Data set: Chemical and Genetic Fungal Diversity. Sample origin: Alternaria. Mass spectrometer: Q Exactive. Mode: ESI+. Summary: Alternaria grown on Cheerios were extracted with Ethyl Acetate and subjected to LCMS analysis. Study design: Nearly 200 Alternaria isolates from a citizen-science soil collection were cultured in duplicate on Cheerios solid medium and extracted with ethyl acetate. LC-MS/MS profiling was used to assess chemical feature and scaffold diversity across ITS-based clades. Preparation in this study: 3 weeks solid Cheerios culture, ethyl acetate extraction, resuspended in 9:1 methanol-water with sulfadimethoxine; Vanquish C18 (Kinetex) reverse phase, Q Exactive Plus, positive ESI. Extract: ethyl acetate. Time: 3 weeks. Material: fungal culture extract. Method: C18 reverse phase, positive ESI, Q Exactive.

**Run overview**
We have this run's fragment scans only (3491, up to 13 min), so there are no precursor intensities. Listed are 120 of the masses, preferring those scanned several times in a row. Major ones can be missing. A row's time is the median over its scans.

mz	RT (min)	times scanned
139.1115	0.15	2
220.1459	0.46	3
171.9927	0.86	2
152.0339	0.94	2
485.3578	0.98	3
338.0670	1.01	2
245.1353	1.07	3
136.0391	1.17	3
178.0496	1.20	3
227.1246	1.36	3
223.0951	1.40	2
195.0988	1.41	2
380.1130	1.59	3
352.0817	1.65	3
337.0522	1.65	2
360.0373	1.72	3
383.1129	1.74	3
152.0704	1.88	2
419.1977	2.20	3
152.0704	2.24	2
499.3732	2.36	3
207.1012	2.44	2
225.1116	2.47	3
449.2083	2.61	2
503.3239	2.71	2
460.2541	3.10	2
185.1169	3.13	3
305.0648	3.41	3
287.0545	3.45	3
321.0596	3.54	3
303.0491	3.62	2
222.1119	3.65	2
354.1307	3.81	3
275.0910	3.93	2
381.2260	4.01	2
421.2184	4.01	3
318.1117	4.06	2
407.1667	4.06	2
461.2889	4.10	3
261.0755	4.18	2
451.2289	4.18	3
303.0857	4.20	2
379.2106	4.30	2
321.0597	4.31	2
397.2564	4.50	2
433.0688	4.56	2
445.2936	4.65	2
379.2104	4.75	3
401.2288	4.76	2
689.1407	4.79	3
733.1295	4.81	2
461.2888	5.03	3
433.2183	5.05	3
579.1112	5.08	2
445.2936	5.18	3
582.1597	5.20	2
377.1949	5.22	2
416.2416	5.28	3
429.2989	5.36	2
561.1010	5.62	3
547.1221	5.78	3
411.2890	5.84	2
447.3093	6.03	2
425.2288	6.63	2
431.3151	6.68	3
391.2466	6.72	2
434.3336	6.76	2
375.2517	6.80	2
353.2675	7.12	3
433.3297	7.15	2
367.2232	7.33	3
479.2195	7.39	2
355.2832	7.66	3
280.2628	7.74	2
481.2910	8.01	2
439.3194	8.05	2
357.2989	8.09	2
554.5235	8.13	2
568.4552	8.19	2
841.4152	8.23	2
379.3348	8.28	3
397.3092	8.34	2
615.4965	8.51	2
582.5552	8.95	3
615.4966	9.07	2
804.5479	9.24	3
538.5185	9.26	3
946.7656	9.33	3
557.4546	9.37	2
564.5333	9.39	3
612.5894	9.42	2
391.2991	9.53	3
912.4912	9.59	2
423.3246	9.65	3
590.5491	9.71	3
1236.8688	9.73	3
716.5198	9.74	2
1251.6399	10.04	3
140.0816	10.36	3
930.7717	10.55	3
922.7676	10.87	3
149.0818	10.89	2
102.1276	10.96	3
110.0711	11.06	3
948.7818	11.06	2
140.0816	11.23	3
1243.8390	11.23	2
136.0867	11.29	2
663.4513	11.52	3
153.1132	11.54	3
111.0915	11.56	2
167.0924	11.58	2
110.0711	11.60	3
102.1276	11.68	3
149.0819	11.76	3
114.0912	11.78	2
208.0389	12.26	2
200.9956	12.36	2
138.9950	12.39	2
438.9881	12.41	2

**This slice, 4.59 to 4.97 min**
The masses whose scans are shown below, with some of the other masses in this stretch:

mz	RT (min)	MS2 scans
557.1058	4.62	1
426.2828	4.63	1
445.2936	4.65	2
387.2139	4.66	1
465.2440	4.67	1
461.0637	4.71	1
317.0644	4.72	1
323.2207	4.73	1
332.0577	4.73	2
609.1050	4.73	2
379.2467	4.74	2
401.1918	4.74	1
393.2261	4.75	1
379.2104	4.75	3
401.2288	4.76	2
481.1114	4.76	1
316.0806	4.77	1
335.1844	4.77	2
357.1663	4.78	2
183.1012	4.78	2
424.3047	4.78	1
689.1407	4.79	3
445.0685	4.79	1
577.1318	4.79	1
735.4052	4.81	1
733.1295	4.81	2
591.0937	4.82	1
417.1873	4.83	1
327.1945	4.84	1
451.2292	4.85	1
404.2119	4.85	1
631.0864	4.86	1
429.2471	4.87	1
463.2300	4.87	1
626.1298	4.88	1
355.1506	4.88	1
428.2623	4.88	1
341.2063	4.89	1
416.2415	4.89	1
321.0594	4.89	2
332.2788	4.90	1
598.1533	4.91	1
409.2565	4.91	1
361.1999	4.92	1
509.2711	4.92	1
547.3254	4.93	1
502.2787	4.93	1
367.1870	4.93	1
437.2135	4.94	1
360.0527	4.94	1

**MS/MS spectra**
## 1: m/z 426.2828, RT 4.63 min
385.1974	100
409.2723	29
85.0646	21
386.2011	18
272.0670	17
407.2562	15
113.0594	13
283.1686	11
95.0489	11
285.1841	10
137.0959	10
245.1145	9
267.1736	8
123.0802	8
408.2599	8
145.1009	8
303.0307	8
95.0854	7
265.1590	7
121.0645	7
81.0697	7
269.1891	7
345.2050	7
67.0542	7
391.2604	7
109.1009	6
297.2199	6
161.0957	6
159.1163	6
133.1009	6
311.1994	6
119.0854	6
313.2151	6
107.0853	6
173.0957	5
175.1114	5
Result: Low-mass fragments fit 159.1163 C12H15+, 145.1009 C11H13+, 137.0959 C9H13O+, 133.1009 C10H13+, 123.0802 C8H11O+, 121.0645 C8H9O+, 119.0854 C9H11+, 113.0594 C6H9O2+, 109.1009 C8H13+, 107.0853 C8H11+, 95.0854 C7H11+, 95.0489 C6H7O+, 85.0646 C5H9O+, 81.0697 C6H9+, 67.0542 C5H7+.

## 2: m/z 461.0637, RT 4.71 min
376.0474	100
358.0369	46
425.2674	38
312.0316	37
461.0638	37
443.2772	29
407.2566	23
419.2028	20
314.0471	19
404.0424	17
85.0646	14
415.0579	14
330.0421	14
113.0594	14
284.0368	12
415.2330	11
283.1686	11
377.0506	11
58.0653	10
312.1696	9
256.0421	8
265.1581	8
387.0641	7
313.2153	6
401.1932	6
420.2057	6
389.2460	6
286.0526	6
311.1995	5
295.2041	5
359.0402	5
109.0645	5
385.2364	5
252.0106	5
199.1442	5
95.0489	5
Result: Mass differences fit CH2O2 to 415.0579. Low-mass fragments fit 113.0594 C6H9O2+, 109.0645 C7H9O+, 85.0646 C5H9O+, 58.0653 C3H8N+.

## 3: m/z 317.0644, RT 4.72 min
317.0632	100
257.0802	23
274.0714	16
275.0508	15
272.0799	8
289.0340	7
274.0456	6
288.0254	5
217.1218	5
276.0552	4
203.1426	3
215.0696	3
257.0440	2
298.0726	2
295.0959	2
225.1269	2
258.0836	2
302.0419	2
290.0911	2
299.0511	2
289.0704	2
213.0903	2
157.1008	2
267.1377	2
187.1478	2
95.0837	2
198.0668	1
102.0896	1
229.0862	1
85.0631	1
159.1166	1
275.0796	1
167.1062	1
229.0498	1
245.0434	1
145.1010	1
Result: Composition C16H13O7+; not identified further.

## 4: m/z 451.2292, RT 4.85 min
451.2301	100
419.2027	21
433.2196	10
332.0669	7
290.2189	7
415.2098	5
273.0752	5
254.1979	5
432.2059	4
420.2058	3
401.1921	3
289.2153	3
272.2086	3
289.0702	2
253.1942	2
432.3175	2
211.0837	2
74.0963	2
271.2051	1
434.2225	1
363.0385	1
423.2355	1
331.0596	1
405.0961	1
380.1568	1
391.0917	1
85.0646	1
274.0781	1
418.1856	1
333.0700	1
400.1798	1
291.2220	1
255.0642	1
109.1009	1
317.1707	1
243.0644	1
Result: Ion formula probably C22H36NaO8+.

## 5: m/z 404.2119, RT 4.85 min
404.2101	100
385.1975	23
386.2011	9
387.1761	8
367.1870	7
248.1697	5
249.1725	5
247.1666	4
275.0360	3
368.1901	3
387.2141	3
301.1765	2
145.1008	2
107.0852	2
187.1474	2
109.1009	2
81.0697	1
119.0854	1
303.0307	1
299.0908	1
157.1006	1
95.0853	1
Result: Ion formula probably C21H32NaO6+. The selected precursor is its M+1 isotope peak.

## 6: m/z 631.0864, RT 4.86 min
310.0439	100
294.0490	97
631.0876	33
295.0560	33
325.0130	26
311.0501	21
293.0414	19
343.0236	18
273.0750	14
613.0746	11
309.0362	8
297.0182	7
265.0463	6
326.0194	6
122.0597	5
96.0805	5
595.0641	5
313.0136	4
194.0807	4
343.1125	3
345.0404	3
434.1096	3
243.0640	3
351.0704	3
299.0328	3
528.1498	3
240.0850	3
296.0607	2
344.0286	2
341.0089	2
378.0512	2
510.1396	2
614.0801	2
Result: Likely formula C30H24O12S ([M+Na]+, ion C30H24NaO12S+).
Fragment ions:
- 265.0463 C14H10NaO4+
- 273.0750 C15H13O5+
- 295.0560 C21H11S+
- 313.0136 C14H10NaO5S+
- 613.0746 C30H22NaO11S+ loss of H2O
- 631.0876 C30H24NaO12S+ (precursor)

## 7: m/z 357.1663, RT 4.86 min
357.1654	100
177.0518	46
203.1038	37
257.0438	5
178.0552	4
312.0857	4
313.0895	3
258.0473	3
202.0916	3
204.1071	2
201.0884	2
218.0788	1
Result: Likely formula C19H26O5 ([M+Na]+, ion C19H26NaO5+). This scan alone may not settle the call.
Fragment ions:
- 177.0518 C8H10NaO3+
- 201.0884 C11H14NaO2+
- 203.1038 C11H16NaO2+
- 357.1654 C19H26NaO5+ (precursor)

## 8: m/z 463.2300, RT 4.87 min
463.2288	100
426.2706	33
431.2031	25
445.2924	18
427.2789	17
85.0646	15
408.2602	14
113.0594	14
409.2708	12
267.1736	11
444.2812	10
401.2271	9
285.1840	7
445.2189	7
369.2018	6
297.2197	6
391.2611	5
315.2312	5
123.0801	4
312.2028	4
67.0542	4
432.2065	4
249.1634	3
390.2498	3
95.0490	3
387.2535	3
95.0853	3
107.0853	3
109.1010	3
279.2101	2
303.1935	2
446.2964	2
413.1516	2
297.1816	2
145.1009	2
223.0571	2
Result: Mass differences fit H2O to 445.2189, CH4O to 431.2031. Low-mass fragments fit 145.1009 C11H13+, 123.0801 C8H11O+, 113.0594 C6H9O2+, 109.1010 C8H13+, 107.0853 C8H11+, 95.0853 C7H11+, 95.0490 C6H7O+, 85.0646 C5H9O+, 67.0542 C5H7+.

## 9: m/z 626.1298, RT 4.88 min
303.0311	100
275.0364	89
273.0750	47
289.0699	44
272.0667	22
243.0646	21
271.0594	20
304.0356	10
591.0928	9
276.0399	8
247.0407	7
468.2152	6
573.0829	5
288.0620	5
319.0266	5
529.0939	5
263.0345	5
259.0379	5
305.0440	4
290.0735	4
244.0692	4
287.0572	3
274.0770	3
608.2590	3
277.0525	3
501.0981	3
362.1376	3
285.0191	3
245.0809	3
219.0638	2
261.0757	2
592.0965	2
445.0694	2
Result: Comes out with scan 6, and the two masses fit one molecule, C30H24O12S, as [M+Na]+ there and [M+NH4]+ here. That would make the ion C30H28NO12S+.
Fragment ions:
- 243.0646 C14H11O4+
- 271.0594 C15H11O5+
- 272.0667 C15H12O5+•
- 273.0750 C15H13O5+
- 275.0364 C14H11O4S+
- 289.0699 C15H13O6+
- 303.0311 C15H11O5S+
- 319.0266 C15H11O6S+
- 529.0939 C29H21O8S+
- 573.0829 C30H21O10S+ loss of 2 H2O + NH3
- 591.0928 C30H23O11S+ loss of H2O + NH3

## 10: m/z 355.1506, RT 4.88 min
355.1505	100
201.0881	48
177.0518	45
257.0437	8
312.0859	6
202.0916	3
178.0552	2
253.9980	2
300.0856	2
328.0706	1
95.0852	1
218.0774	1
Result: Likely formula C19H24O5 ([M+Na]+, ion C19H24NaO5+).
Fragment ions:
- 177.0518 C8H10NaO3+
- 201.0881 C11H14NaO2+
- 355.1505 C19H24NaO5+ (precursor)

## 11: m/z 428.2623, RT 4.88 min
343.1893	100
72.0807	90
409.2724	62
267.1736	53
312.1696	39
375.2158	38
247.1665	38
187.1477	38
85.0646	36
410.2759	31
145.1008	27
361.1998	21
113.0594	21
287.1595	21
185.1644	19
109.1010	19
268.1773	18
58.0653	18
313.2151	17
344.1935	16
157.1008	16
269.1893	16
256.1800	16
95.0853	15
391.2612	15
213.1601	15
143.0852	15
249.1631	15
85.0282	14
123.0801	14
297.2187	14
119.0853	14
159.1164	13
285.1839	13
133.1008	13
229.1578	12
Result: Ion formula probably C22H38NO7+. Another ion of the same compound would help confirm this.
Fragment ions:
- 85.0282 C4H5O2+
- 85.0646 C5H9O+
- 95.0853 C7H11+
- 109.1010 C8H13+
- 113.0594 C6H9O2+
- 119.0853 C9H11+
- 123.0801 C8H11O+
- 133.1008 C10H13+
- 143.0852 C11H11+
- 145.1008 C11H13+
- 157.1008 C12H13+
- 159.1164 C12H15+
- 187.1477 C14H19+
- 229.1578 C16H21O+
- 249.1631 C19H21+
- 267.1736 C19H23O+
- 269.1893 C19H25O+
- 285.1839 C19H25O2+
- 313.2151 C21H29O2+
- 343.1893 C21H27O4+
- 361.1998 C21H29O5+
- 375.2158 C22H31O5+ loss of 2 H2O + NH3

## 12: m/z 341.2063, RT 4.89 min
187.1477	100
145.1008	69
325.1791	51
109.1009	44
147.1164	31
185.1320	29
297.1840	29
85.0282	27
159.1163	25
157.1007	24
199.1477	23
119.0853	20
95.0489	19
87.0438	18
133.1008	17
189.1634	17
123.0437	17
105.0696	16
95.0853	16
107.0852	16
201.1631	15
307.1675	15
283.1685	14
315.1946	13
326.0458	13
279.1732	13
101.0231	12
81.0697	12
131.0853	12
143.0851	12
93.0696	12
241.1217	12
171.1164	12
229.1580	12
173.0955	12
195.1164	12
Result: Ion formula probably C17H29N2O5+. This scan alone may not settle the call.
Fragment ions:
- 81.0697 C6H9+
- 85.0282 C4H5O2+
- 87.0438 C4H7O2+
- 93.0696 C7H9+
- 95.0489 C6H7O+
- 95.0853 C7H11+
- 101.0231 C4H5O3+
- 105.0696 C8H9+
- 107.0852 C8H11+
- 109.1009 C8H13+
- 119.0853 C9H11+
- 123.0437 C7H7O2+
- 131.0853 C10H11+
- 133.1008 C10H13+
- 143.0851 C11H11+
- 145.1008 C11H13+
- 147.1164 C11H15+
- 157.1007 C12H13+
- 159.1163 C12H15+
- 171.1164 C13H15+
- 173.0955 C12H13O+
- 185.1320 C14H17+
- 187.1477 C14H19+
- 189.1634 C14H21+
- 195.1164 C15H15+
- 199.1477 C15H19+
- 201.1631 C15H21+
- 229.1580 C16H21O+
- 241.1217 C16H17O2+

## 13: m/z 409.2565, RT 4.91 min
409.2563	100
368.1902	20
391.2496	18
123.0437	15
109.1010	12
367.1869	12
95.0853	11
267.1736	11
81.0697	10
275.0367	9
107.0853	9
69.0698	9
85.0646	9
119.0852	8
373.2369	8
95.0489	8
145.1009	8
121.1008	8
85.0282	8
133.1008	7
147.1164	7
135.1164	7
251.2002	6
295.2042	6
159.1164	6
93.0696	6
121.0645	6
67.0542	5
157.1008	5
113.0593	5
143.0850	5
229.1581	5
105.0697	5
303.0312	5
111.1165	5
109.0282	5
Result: Likely formula C23H36O6 ([M+H]+, ion C23H37O6+). This scan alone may not settle the call.
Fragment ions:
- 67.0542 C5H7+
- 69.0698 C5H9+
- 81.0697 C6H9+
- 85.0282 C4H5O2+
- 85.0646 C5H9O+
- 93.0696 C7H9+
- 95.0489 C6H7O+
- 95.0853 C7H11+
- 105.0697 C8H9+
- 107.0853 C8H11+
- 109.0282 C6H5O2+
- 109.1010 C8H13+
- 111.1165 C8H15+
- 113.0593 C6H9O2+
- 119.0852 C9H11+
- 121.0645 C8H9O+
- 123.0437 C7H7O2+
- 133.1008 C10H13+
- 135.1164 C10H15+
- 143.0850 C11H11+
- 145.1009 C11H13+
- 147.1164 C11H15+
- 157.1008 C12H13+
- 159.1164 C12H15+
- 229.1581 C16H21O+
- 251.2002 C16H27O2+
- 295.2042 C21H27O+
- 373.2369 C23H33O4+ loss of 2 H2O
- 409.2563 C23H37O6+ (precursor)

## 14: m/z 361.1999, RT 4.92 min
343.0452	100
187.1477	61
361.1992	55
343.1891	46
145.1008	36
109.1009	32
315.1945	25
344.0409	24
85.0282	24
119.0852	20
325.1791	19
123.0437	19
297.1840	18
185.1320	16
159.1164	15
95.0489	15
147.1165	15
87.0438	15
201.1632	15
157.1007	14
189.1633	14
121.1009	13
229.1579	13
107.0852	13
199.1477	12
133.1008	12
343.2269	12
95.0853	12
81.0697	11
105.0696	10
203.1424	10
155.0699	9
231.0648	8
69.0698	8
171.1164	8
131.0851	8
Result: Composition C21H29O5+; not identified further.
Fragment ions:
- 69.0698 C5H9+
- 81.0697 C6H9+
- 85.0282 C4H5O2+
- 87.0438 C4H7O2+
- 95.0489 C6H7O+
- 95.0853 C7H11+
- 105.0696 C8H9+
- 107.0852 C8H11+
- 109.1009 C8H13+
- 119.0852 C9H11+
- 123.0437 C7H7O2+
- 131.0851 C10H11+
- 133.1008 C10H13+
- 145.1008 C11H13+
- 147.1165 C11H15+
- 155.0699 C8H11O3+
- 157.1007 C12H13+
- 159.1164 C12H15+
- 171.1164 C13H15+
- 185.1320 C14H17+
- 187.1477 C14H19+
- 189.1633 C14H21+
- 199.1477 C15H19+
- 201.1632 C15H21+
- 203.1424 C14H19O+
- 229.1579 C16H21O+
- 231.0648 C13H11O4+
- 297.1840 C20H25O2+ loss of CH2O2 + H2O
- 315.1945 C20H27O3+ loss of CH2O2
- 325.1791 C21H25O3+ loss of 2 H2O
- 343.1891 C21H27O4+ loss of H2O
- 361.1992 C21H29O5+ (precursor)

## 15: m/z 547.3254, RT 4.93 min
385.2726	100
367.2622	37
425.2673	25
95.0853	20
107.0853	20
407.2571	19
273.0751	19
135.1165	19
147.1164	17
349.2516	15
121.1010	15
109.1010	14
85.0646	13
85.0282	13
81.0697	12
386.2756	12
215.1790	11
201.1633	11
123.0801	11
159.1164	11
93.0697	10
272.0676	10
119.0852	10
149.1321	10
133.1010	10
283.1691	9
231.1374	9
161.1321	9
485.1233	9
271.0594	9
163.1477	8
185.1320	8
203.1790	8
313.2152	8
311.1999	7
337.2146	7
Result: Likely formula C31H46O8 ([M+H]+, ion C31H47O8+). This scan alone may not settle the call.
Fragment ions:
- 81.0697 C6H9+
- 85.0282 C4H5O2+
- 85.0646 C5H9O+
- 93.0697 C7H9+
- 95.0853 C7H11+
- 107.0853 C8H11+
- 109.1010 C8H13+
- 119.0852 C9H11+
- 123.0801 C8H11O+
- 133.1010 C10H13+
- 135.1165 C10H15+
- 147.1164 C11H15+
- 149.1321 C11H17+
- 159.1164 C12H15+
- 161.1321 C12H17+
- 163.1477 C12H19+
- 185.1320 C14H17+
- 201.1633 C15H21+
- 203.1790 C15H23+
- 215.1790 C16H23+
- 231.1374 C15H19O2+
- 271.0594 C15H11O5+
- 272.0676 C15H12O5+•
- 273.0751 C15H13O5+
- 283.1691 C19H23O2+
- 311.1999 C21H27O2+
- 313.2152 C21H29O2+
- 337.2146 C23H29O2+
- 349.2516 C25H33O+
- 367.2622 C25H35O2+
- 385.2726 C25H37O3+
- 425.2673 C27H37O4+

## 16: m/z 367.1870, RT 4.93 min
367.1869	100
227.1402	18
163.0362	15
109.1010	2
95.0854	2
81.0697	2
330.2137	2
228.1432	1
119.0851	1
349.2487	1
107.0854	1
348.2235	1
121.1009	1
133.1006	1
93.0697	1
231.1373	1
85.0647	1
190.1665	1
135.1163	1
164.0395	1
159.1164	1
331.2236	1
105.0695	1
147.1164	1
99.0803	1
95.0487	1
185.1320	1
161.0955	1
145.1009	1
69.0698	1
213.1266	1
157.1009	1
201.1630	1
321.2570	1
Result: Likely formula C21H28O4 ([M+Na]+, ion C21H28NaO4+).
Structure candidates for C21H28O4 [M+Na]+, most likely first:
- CC1CC(=O)C2=C(O1)OC1(C)CCC3C(C)(C)C=CC(=O)C3(C)C1C2: 0.16
- CC1CC2=C(CC3C(C)(CCC4C(C)(C)C=CC(=O)C43C)O2)C(=O)O1: 0.09
- CC(C=O)=CCCC(C)C1=CCC2(C)OC3=C(CC12)C(=O)CCC3O: 0.05
- something else: 0.70
Fragment ions:
- 81.0697 C6H9+
- 85.0647 C5H9O+
- 93.0697 C7H9+
- 95.0854 C7H11+
- 107.0854 C8H11+
- 109.1010 C8H13+
- 119.0851 C9H11+
- 133.1006 C10H13+
- 163.0362 C7H8NaO3+
- 227.1402 C14H20NaO+
- 231.1373 C15H19O2+
- 367.1869 C21H28NaO4+ (precursor)

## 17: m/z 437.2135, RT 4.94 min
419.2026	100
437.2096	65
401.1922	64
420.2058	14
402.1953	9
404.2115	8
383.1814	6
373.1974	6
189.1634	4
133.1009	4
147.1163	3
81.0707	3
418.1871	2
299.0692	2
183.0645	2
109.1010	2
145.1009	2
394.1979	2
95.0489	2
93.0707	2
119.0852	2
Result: Mass differences fit H2O to 419.2026, 2 H2O to 401.1922. Formula candidates: C21H34NaO8+, score 0.83. The first would be C21H34O8 as [M+Na]+. If C21H34NaO8+: fragments: 419.2026 C21H32NaO7+, 373.1974 C20H30NaO5+.

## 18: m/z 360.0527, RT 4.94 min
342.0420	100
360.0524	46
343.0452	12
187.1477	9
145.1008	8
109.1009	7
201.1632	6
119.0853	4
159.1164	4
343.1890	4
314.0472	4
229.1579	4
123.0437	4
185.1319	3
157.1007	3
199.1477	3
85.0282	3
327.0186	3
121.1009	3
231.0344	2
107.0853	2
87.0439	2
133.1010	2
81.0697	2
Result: Likely formula C17H13NO6S ([M+H]+, ion C17H14NO6S+).
Fragment ions:
- 314.0472 C16H12NO4S+ loss of CH2O2
- 342.0420 C17H12NO5S+ loss of H2O
- 360.0524 C17H14NO6S+ (precursor)

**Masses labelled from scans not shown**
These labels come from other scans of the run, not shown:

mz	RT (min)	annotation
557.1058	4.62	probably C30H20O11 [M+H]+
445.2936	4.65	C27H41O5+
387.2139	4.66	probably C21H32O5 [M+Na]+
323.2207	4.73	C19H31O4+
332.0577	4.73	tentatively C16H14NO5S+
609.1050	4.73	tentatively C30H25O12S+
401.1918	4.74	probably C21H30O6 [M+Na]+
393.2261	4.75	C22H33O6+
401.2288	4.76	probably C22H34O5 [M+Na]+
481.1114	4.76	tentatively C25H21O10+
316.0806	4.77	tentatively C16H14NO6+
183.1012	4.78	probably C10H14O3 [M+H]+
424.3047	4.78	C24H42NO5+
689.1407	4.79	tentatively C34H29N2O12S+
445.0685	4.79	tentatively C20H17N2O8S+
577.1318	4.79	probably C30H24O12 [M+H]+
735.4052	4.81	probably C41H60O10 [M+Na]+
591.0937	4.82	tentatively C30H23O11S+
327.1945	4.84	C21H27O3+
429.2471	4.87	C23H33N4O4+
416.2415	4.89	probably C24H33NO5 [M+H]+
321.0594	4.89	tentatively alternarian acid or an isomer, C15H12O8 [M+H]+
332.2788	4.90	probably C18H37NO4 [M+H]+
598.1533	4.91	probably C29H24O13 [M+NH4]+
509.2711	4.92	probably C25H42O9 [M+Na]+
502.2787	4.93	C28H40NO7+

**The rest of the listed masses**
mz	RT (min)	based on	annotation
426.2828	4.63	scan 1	unknown
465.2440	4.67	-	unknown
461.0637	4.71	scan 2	unknown
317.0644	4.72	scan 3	probably C16H13O7+
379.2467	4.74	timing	probably [M+H]+ of the molecule that gives 401.2288 (C22H34O5)
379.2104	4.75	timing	probably [M+H]+ of the molecule that gives 401.1918 (C21H30O6)
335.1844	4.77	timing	probably [M+H]+ of the molecule that gives 357.1663 (C19H26O5)
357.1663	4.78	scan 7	probably C19H26O5 [M+Na]+
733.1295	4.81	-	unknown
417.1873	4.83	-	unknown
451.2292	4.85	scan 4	tentatively C22H36NaO8+
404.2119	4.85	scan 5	perhaps an isotope peak of C21H32NaO6+
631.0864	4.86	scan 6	probably C30H24O12S [M+Na]+
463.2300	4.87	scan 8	unknown
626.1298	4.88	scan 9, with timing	probably [M+NH4]+ of the molecule that gives 631.0864 (C30H24O12S)
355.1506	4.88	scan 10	probably C19H24O5 [M+Na]+
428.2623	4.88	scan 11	tentatively C22H38NO7+
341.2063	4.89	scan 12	tentatively C17H29N2O5+
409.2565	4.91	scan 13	probably C23H36O6 [M+H]+
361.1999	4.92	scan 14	C21H29O5+
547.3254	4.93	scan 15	probably C31H46O8 [M+H]+
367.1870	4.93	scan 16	probably C21H28O4 [M+Na]+
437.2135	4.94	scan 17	unknown
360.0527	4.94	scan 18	probably C17H13NO6S [M+H]+

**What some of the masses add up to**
- At 4.74 min, 2 masses probably come from one molecule, C21H30O6: 401.1918 [M+Na]+ and 379.2104 [M+H]+.
- At 4.76 min, 2 masses probably come from one molecule, C22H34O5: 401.2288 [M+Na]+ and 379.2467 [M+H]+.
- At 4.78 min, 2 masses probably come from one molecule, C19H26O5: 357.1663 [M+Na]+ and 335.1844 [M+H]+.
- At 4.86 min, 2 masses probably come from one molecule, C30H24O12S: 631.0864 [M+Na]+ and 626.1298 [M+NH4]+.